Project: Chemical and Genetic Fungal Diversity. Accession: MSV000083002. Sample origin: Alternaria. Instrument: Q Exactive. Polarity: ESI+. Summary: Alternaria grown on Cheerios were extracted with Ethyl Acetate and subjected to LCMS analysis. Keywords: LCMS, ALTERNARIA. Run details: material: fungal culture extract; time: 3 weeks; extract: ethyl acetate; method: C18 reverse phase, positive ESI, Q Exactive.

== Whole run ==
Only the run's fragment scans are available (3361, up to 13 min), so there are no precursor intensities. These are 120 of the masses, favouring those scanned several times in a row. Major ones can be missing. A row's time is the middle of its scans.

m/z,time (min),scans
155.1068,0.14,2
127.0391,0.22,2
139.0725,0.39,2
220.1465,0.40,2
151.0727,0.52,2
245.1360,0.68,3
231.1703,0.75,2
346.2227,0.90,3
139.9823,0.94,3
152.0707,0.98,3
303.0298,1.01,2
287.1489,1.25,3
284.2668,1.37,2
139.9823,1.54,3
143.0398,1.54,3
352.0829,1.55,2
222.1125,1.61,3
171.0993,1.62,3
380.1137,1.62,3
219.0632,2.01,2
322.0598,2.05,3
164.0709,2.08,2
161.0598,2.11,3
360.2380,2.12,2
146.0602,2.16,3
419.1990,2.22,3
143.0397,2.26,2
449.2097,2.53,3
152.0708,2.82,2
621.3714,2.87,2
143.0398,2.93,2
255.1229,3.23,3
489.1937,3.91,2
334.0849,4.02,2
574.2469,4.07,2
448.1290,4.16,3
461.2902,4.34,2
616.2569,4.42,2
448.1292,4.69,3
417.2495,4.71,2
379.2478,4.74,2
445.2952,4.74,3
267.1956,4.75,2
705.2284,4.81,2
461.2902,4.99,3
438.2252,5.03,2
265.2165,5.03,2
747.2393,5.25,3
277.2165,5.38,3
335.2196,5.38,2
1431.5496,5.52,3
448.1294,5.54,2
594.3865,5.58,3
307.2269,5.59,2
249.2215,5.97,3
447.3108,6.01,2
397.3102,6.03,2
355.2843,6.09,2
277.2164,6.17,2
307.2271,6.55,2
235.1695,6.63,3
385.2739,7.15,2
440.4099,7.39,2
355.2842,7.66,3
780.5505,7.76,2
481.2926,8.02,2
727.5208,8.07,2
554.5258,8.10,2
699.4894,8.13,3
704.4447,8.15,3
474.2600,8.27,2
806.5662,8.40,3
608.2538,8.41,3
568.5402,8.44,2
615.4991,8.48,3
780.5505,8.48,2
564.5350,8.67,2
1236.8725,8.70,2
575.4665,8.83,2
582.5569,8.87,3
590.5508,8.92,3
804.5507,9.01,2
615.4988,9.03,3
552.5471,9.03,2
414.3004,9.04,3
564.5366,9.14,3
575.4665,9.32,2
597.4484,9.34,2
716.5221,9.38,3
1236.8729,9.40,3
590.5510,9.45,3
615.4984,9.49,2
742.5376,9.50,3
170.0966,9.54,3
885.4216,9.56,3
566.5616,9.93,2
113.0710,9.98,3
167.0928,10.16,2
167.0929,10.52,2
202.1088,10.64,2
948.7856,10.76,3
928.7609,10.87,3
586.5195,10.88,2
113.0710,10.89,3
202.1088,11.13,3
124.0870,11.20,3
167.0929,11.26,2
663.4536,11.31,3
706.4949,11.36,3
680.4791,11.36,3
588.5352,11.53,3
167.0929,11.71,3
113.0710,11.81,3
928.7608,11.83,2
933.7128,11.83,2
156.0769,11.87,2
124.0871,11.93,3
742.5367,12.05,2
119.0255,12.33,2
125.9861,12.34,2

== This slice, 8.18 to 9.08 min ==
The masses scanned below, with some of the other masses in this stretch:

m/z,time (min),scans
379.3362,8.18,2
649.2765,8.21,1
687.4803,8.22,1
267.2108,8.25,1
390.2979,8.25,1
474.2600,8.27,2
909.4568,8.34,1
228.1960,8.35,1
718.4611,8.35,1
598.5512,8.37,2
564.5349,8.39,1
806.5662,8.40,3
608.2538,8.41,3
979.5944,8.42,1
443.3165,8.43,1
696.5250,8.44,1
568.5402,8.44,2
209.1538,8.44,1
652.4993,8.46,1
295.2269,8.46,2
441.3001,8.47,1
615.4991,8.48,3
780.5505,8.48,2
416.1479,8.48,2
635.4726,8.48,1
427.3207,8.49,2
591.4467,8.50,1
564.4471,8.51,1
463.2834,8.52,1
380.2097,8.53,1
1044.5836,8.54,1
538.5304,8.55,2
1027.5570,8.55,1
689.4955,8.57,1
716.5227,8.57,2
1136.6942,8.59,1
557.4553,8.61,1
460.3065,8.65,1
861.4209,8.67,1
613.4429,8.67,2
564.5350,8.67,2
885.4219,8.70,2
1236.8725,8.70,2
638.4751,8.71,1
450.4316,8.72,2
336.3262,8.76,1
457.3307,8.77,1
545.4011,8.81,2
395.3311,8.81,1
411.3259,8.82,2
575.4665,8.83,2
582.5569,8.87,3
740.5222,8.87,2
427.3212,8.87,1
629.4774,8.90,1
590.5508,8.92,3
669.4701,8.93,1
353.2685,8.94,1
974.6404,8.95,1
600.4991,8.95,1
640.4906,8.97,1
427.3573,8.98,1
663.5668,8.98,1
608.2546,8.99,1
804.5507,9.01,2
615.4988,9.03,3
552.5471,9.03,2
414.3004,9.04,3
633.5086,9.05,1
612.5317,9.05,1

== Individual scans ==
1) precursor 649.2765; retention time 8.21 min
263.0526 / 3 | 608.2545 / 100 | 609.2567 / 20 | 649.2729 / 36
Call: Ranked ion formulas (unconfirmed): C30H46N2NaO10S+ 0.35. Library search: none.

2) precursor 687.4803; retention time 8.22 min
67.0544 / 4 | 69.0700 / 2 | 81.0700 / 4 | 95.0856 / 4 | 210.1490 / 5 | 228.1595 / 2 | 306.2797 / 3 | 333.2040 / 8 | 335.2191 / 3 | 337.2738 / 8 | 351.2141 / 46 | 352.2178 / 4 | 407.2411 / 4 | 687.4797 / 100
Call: Low-mass fragments fit 95.0856 C7H11+, 81.0700 C6H9+, 67.0544 C5H7+. No formula scored well. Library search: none.

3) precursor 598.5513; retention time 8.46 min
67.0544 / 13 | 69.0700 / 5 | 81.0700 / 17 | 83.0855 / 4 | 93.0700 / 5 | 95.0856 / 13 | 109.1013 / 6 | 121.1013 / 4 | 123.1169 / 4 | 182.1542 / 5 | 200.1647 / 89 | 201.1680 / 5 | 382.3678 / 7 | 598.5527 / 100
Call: Low-mass fragments fit 109.1013 C8H13+, 95.0856 C7H11+, 93.0700 C7H9+, 81.0700 C6H9+, 69.0700 C5H9+, 67.0544 C5H7+. No formula scored well. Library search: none.

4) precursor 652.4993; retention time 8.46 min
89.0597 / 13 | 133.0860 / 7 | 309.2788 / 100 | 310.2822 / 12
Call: [M+NH4]+ of C34H66O10; a weak lead is CCCCCCCCC=CCCCCCCCC(=O)OCCOCCOCCOCCOCCOCCOCCOCCO or something close to it. Class: Fatty Acyls.
Peak formulas, by exact mass:
- m/z 309.2788 C20H37O2+

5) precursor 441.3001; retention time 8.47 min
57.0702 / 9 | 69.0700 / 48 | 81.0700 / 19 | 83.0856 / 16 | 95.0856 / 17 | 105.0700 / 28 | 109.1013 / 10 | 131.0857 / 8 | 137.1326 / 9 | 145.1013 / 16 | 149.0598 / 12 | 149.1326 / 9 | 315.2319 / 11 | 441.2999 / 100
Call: The ion is C28H41O4+. This scan alone may not settle the call.
Peak formulas, by exact mass:
- m/z 441.2999 C28H41O4+ (precursor)
- m/z 315.2319 C21H31O2+
- m/z 149.1326 C11H17+
- m/z 149.0598 C9H9O2+
- m/z 145.1013 C11H13+
- m/z 137.1326 C10H17+
- m/z 131.0857 C10H11+
- m/z 109.1013 C8H13+
- m/z 105.0700 C8H9+
- m/z 95.0856 C7H11+
- m/z 83.0856 C6H11+
- m/z 81.0700 C6H9+
- m/z 69.0700 C5H9+
- m/z 57.0702 C4H9+

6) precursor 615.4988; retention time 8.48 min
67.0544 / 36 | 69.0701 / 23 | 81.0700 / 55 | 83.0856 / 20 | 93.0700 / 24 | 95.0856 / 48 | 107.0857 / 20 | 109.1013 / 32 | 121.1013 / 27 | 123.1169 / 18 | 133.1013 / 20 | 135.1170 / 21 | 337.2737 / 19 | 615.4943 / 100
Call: Low-mass fragments fit 135.1170 C10H15+, 133.1013 C10H13+, 123.1169 C9H15+, 109.1013 C8H13+, 107.0857 C8H11+, 95.0856 C7H11+, 93.0700 C7H9+, 83.0856 C6H11+, 81.0700 C6H9+, 69.0701 C5H9+, 67.0544 C5H7+. No formula scored well. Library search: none.

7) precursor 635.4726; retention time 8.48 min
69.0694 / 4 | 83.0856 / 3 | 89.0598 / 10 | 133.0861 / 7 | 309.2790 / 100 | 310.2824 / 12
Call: Appears at about the same time as scan 4, and together they fit one molecule, C34H66O10, as [M+NH4]+ there and [M+H]+ here. [M+H]+ of C34H66O10; a weak lead is CCCCCCCCC=CCCCCCCCC(=O)OCCOCCOCCOCCOCCOCCOCCOCCO or something close to it. Class: Fatty Acyls.
Peak formulas, by exact mass:
- m/z 309.2790 C20H37O2+

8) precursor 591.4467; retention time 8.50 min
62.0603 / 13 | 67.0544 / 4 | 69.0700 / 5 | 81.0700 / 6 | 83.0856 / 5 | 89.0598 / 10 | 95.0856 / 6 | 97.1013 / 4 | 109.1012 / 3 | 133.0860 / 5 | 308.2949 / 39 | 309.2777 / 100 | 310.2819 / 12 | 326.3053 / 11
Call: C32H63O9+; most likely C32H62O9 as [M+H]+. No structure assigned.

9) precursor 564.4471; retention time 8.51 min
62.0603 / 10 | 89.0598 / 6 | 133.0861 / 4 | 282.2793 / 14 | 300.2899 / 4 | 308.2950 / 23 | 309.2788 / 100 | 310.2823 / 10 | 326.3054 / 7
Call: The ion is C30H62NO8+. Class: Fatty Acyls.
Peak formulas, by exact mass:
- m/z 326.3054 C20H40NO2+
- m/z 309.2788 C20H37O2+
- m/z 308.2950 C20H38NO+
- m/z 282.2793 C18H36NO+

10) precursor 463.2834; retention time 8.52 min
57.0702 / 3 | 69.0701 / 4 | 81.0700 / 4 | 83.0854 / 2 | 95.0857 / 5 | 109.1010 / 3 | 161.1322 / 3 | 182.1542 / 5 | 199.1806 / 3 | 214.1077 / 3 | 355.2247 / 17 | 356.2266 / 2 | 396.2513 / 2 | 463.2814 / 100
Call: C28H40NaO4+; most likely C28H40O4 as [M+Na]+. No structure assigned. This scan alone may not settle the call.
Peak formulas, by exact mass:
- m/z 463.2814 C28H40NaO4+ (precursor)
- m/z 355.2247 C21H32NaO3+
- m/z 161.1322 C12H17+
- m/z 109.1010 C8H13+
- m/z 95.0857 C7H11+
- m/z 83.0854 C6H11+
- m/z 81.0700 C6H9+
- m/z 69.0701 C5H9+
- m/z 57.0702 C4H9+
Chance of each structure for C28H40O4 [M+Na]+:
- Jiangxienone, CC(C)C(C)C=CC(C)C1CCC2C(=CC(=O)OC3(C)CCC=CC3=O)C(=O)CCC21C: 25%
- CCCCCC=CCC1OC1C=CC(CC=CCCCC(=O)OC)OCc1ccccc1: 5%
- C=CC1(C)CC(O)C2(C)C(C)CCC3(CCC(=O)C32)C(C)C1OCOCc1ccccc1: 3%
- something else: 67%

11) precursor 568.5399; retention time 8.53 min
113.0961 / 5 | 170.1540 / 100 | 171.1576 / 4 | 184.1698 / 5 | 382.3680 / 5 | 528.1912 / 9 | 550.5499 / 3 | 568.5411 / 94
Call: Low-mass fragments fit 170.1540 C10H20NO+. Ranked ion formulas (unconfirmed): C34H70N3O3+ 0.30. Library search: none.

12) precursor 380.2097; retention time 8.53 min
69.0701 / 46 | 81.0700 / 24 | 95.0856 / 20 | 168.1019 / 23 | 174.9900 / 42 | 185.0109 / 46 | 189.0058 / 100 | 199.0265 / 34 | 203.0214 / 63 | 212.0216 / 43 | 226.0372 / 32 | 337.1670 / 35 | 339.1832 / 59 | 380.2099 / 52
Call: Low-mass fragments fit 95.0856 C7H11+, 81.0700 C6H9+, 69.0701 C5H9+. No formula scored well. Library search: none.

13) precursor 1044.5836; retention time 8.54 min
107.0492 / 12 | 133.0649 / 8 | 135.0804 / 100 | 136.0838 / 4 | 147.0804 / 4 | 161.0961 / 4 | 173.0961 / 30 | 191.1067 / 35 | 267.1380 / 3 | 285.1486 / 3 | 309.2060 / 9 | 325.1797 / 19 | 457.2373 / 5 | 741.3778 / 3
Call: C63H82NO12+; most likely C63H78O12 as [M+NH4]+. No structure assigned.
Peak formulas, by exact mass:
- m/z 457.2373 C30H33O4+
- m/z 325.1797 C21H25O3+
- m/z 309.2060 C18H29O4+
- m/z 191.1067 C12H15O2+
- m/z 173.0961 C12H13O+
- m/z 147.0804 C10H11O+
- m/z 135.0804 C9H11O+
- m/z 133.0649 C9H9O+
- m/z 107.0492 C7H7O+

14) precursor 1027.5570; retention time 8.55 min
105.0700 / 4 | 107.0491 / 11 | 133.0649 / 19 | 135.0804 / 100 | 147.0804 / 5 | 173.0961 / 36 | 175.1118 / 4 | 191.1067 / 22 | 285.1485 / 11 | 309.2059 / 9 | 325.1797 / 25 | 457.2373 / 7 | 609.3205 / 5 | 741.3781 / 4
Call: Elutes with scan 13, and together they fit one molecule, C63H78O12, as [M+NH4]+ there and [M+H]+ here. The ion is then C63H79O12+.
Peak formulas, by exact mass:
- m/z 741.3781 C48H53O7+
- m/z 609.3205 C39H45O6+
- m/z 457.2373 C30H33O4+
- m/z 325.1797 C21H25O3+
- m/z 309.2059 C18H29O4+
- m/z 285.1485 C18H21O3+
- m/z 191.1067 C12H15O2+
- m/z 173.0961 C12H13O+
- m/z 147.0804 C10H11O+
- m/z 135.0804 C9H11O+
- m/z 133.0649 C9H9O+
- m/z 107.0491 C7H7O+
- m/z 105.0700 C8H9+

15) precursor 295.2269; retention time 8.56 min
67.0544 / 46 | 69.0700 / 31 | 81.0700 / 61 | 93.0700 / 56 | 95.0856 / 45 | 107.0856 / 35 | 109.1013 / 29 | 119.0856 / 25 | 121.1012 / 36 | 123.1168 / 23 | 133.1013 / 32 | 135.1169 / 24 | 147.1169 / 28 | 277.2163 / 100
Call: A weak lead: FA 18:3;O, C18H30O3, [M+H]+.
Peak formulas, by exact mass:
- m/z 277.2163 C18H29O2+ loss of H2O
- m/z 147.1169 C11H15+
- m/z 135.1169 C10H15+
- m/z 133.1013 C10H13+
- m/z 123.1168 C9H15+
- m/z 119.0856 C9H11+
- m/z 109.1013 C8H13+
- m/z 107.0856 C8H11+
- m/z 95.0856 C7H11+
- m/z 93.0700 C7H9+
- m/z 81.0700 C6H9+
- m/z 69.0700 C5H9+
- m/z 67.0544 C5H7+

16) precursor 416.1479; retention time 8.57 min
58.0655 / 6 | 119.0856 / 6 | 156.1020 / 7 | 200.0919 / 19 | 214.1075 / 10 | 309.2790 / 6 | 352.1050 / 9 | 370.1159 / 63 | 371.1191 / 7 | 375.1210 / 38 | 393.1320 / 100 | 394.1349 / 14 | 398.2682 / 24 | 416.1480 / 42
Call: Low-mass fragments fit 156.1020 C8H14NO2+, 119.0856 C9H11+, 58.0655 C3H8N+. No formula scored well. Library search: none.

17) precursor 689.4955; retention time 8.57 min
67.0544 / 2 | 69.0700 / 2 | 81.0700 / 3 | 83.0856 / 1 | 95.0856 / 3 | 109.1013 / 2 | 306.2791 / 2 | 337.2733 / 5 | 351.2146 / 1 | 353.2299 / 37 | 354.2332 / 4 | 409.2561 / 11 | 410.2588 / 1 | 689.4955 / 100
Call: Tentative composition C39H70NaO8+. Another ion of the same compound would help confirm this.
Peak formulas, by exact mass:
- m/z 689.4955 C39H70NaO8+ (precursor)
- m/z 409.2561 C21H38NaO6+
- m/z 353.2299 C18H34NaO5+
- m/z 337.2733 C21H37O3+
- m/z 109.1013 C8H13+
- m/z 95.0856 C7H11+
- m/z 81.0700 C6H9+
- m/z 69.0700 C5H9+
- m/z 67.0544 C5H7+

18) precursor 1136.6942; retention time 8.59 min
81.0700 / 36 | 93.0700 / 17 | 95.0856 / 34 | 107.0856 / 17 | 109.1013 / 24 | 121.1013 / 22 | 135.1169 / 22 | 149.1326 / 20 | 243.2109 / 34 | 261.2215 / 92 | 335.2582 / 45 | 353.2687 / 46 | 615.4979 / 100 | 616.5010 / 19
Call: Low-mass fragments fit 149.1326 C11H17+, 135.1169 C10H15+, 109.1013 C8H13+, 107.0856 C8H11+, 95.0856 C7H11+, 93.0700 C7H9+, 81.0700 C6H9+. No formula scored well. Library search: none.

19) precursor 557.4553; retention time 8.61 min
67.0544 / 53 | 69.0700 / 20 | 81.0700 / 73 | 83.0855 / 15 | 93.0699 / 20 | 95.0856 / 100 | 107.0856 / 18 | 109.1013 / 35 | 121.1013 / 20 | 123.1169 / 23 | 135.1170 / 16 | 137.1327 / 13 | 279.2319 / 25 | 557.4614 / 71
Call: Ranked ion formulas (unconfirmed): C36H61O4+ 0.88. Under C36H61O4+: assigned product ions: 279.2319 C18H31O2+, 137.1327 C10H17+, 135.1170 C10H15+, 123.1169 C9H15+, 109.1013 C8H13+, 107.0856 C8H11+, 95.0856 C7H11+, 93.0699 C7H9+, 83.0855 C6H11+, 81.0700 C6H9+, 69.0700 C5H9+, 67.0544 C5H7+. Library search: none.

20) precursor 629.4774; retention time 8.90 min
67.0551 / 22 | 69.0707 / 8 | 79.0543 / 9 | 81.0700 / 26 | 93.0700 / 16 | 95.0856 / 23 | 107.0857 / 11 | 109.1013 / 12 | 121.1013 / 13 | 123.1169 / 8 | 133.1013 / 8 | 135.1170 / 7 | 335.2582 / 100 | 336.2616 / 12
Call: Tentative composition C39H65O6+.
Peak formulas, by exact mass:
- m/z 335.2582 C21H35O3+
- m/z 135.1170 C10H15+
- m/z 133.1013 C10H13+
- m/z 123.1169 C9H15+
- m/z 109.1013 C8H13+
- m/z 107.0857 C8H11+
- m/z 95.0856 C7H11+
- m/z 93.0700 C7H9+
- m/z 81.0700 C6H9+
- m/z 79.0543 C6H7+
- m/z 69.0707 C5H9+
- m/z 67.0551 C5H7+

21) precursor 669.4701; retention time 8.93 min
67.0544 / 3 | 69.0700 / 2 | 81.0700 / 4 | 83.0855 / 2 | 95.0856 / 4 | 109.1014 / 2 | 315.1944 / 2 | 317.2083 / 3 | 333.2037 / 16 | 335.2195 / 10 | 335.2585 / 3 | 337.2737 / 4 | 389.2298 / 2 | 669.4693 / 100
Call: Tentative composition C39H66NaO7+.
Peak formulas, by exact mass:
- m/z 669.4693 C39H66NaO7+ (precursor)
- m/z 389.2298 C21H34NaO5+
- m/z 337.2737 C21H37O3+
- m/z 335.2585 C21H35O3+
- m/z 335.2195 C18H32NaO4+
- m/z 333.2037 C18H30NaO4+
- m/z 317.2083 C18H30NaO3+
- m/z 109.1014 C8H13+
- m/z 95.0856 C7H11+
- m/z 83.0855 C6H11+
- m/z 81.0700 C6H9+
- m/z 69.0700 C5H9+
- m/z 67.0544 C5H7+

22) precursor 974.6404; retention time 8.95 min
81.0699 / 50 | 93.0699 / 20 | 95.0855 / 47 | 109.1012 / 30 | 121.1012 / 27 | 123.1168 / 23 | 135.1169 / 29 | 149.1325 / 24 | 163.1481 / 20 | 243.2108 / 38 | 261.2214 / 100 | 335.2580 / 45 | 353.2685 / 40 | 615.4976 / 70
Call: Low-mass fragments fit 163.1481 C12H19+, 149.1325 C11H17+, 135.1169 C10H15+, 123.1168 C9H15+, 109.1012 C8H13+, 95.0855 C7H11+, 93.0699 C7H9+, 81.0699 C6H9+. No formula scored well. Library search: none.

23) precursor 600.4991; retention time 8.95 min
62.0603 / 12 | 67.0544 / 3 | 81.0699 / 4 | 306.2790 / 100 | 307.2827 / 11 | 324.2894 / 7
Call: The ion is C38H66NO4+. This scan alone may not settle the call.
Peak formulas, by exact mass:
- m/z 324.2894 C20H38NO2+
- m/z 306.2790 C20H36NO+
- m/z 62.0603 C2H8NO+

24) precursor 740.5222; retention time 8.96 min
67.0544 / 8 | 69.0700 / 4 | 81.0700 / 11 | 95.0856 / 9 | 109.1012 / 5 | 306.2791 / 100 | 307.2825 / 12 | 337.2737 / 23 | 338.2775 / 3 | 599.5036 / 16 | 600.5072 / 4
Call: C41H75NO8P+; most likely C41H74NO8P as [M+H]+. No structure assigned. Class: Glycerophospholipids.
Peak formulas, by exact mass:
- m/z 599.5036 C39H67O4+
- m/z 337.2737 C21H37O3+
- m/z 306.2791 C20H36NO+
- m/z 109.1012 C8H13+
- m/z 95.0856 C7H11+
- m/z 81.0700 C6H9+
- m/z 69.0700 C5H9+
- m/z 67.0544 C5H7+

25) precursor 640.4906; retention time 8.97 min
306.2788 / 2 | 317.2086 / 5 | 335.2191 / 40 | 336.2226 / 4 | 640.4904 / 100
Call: Tentative composition C38H67NNaO5+.
Peak formulas, by exact mass:
- m/z 640.4904 C38H67NNaO5+ (precursor)
- m/z 335.2191 C18H32NaO4+
- m/z 317.2086 C18H30NaO3+
- m/z 306.2788 C20H36NO+

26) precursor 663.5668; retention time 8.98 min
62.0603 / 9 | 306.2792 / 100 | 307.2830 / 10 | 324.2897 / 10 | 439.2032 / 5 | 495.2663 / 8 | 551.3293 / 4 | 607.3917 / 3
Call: Low-mass fragments fit 62.0603 C2H8NO+. Ranked ion formulas (unconfirmed): C40H75N2O5+ 0.34. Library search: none.

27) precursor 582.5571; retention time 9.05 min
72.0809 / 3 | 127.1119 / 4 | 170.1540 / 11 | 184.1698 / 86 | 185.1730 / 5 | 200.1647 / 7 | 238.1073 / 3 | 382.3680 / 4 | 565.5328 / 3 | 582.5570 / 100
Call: Tentative composition C35H72N3O3+. This scan alone may not settle the call.
Peak formulas, by exact mass:
- m/z 582.5570 C35H72N3O3+ (precursor)
- m/z 382.3680 C24H48NO2+
- m/z 200.1647 C11H22NO2+
- m/z 184.1698 C11H22NO+
- m/z 170.1540 C10H20NO+
- m/z 127.1119 C8H15O+

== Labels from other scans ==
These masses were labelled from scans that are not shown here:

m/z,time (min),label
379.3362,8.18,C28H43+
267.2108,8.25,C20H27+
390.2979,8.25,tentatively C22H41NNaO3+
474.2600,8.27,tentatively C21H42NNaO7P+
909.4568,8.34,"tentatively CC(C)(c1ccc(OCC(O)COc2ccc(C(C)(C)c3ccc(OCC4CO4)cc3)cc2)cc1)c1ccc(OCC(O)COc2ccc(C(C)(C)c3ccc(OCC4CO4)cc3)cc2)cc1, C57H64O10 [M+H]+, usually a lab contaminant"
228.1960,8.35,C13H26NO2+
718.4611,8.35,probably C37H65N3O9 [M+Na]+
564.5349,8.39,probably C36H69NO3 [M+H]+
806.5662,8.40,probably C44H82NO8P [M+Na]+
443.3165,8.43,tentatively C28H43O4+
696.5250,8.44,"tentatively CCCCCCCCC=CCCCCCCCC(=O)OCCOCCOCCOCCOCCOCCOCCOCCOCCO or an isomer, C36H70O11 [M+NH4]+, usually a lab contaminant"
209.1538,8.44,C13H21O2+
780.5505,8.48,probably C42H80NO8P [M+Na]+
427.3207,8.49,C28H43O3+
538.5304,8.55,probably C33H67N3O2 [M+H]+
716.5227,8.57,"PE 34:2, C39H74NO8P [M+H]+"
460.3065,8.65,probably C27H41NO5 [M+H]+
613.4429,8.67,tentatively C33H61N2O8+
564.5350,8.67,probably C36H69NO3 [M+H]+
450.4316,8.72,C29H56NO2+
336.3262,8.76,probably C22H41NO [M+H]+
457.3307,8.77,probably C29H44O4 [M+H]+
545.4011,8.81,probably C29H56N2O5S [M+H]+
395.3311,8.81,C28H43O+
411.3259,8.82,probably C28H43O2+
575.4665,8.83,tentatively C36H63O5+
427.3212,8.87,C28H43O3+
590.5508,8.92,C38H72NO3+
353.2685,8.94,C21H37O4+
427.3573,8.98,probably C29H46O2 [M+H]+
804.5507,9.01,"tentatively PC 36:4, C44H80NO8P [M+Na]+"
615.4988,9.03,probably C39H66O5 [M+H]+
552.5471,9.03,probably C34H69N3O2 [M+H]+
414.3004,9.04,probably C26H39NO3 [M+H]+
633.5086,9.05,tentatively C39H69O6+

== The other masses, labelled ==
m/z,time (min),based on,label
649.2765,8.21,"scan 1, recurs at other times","not assigned (perhaps background, or a peak's tail)"
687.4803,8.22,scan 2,not assigned
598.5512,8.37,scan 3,not assigned
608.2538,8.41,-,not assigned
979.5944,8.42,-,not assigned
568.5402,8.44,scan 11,not assigned
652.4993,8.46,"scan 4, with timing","probably [M+NH4]+ of the molecule that gives 635.4726 (C34H66O10), usually a lab contaminant"
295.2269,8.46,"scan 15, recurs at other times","tentatively FA 18:3;O, C18H30O3 [M+H]+ (perhaps background, or a peak's tail)"
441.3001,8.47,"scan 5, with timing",probably [M+H]+ of the molecule that gives 463.2834 (C28H40O4)
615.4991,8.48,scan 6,not assigned
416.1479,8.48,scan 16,not assigned
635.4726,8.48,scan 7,"tentatively CCCCCCCCC=CCCCCCCCC(=O)OCCOCCOCCOCCOCCOCCOCCOCCO or an isomer, C34H66O10 [M+H]+, usually a lab contaminant"
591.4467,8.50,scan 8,probably C32H62O9 [M+H]+
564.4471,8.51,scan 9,C30H62NO8+
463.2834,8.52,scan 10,probably C28H40O4 [M+Na]+
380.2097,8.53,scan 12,not assigned
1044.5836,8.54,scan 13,probably C63H78O12 [M+NH4]+
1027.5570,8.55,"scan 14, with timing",probably [M+H]+ of the molecule that gives 1044.5836 (C63H78O12)
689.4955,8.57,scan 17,tentatively C39H70NaO8+
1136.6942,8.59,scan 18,not assigned
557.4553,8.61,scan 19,not assigned
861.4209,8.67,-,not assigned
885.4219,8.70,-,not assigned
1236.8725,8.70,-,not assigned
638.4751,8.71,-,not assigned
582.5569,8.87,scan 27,tentatively C35H72N3O3+
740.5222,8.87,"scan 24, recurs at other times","probably C41H74NO8P [M+H]+ (perhaps background, or a peak's tail)"
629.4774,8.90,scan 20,tentatively C39H65O6+
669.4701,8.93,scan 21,tentatively C39H66NaO7+
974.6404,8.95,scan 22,not assigned
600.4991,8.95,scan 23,probably C38H66NO4+
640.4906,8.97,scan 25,tentatively C38H67NNaO5+
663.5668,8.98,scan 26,not assigned
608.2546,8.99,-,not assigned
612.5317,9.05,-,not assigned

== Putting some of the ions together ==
- At 8.48 min, 2 masses probably come from one molecule, tentatively CCCCCCCCC=CCCCCCCCC(=O)OCCOCCOCCOCCOCCOCCOCCOCCO or an isomer (C34H66O10), usually a lab contaminant: 635.4726 [M+H]+ and 652.4993 [M+NH4]+.
- At 8.52 min, 2 masses probably come from one molecule, C28H40O4: 463.2834 [M+Na]+ and 441.3001 [M+H]+.
- At 8.54 min, 2 masses probably come from one molecule, C63H78O12: 1044.5836 [M+NH4]+ and 1027.5570 [M+H]+.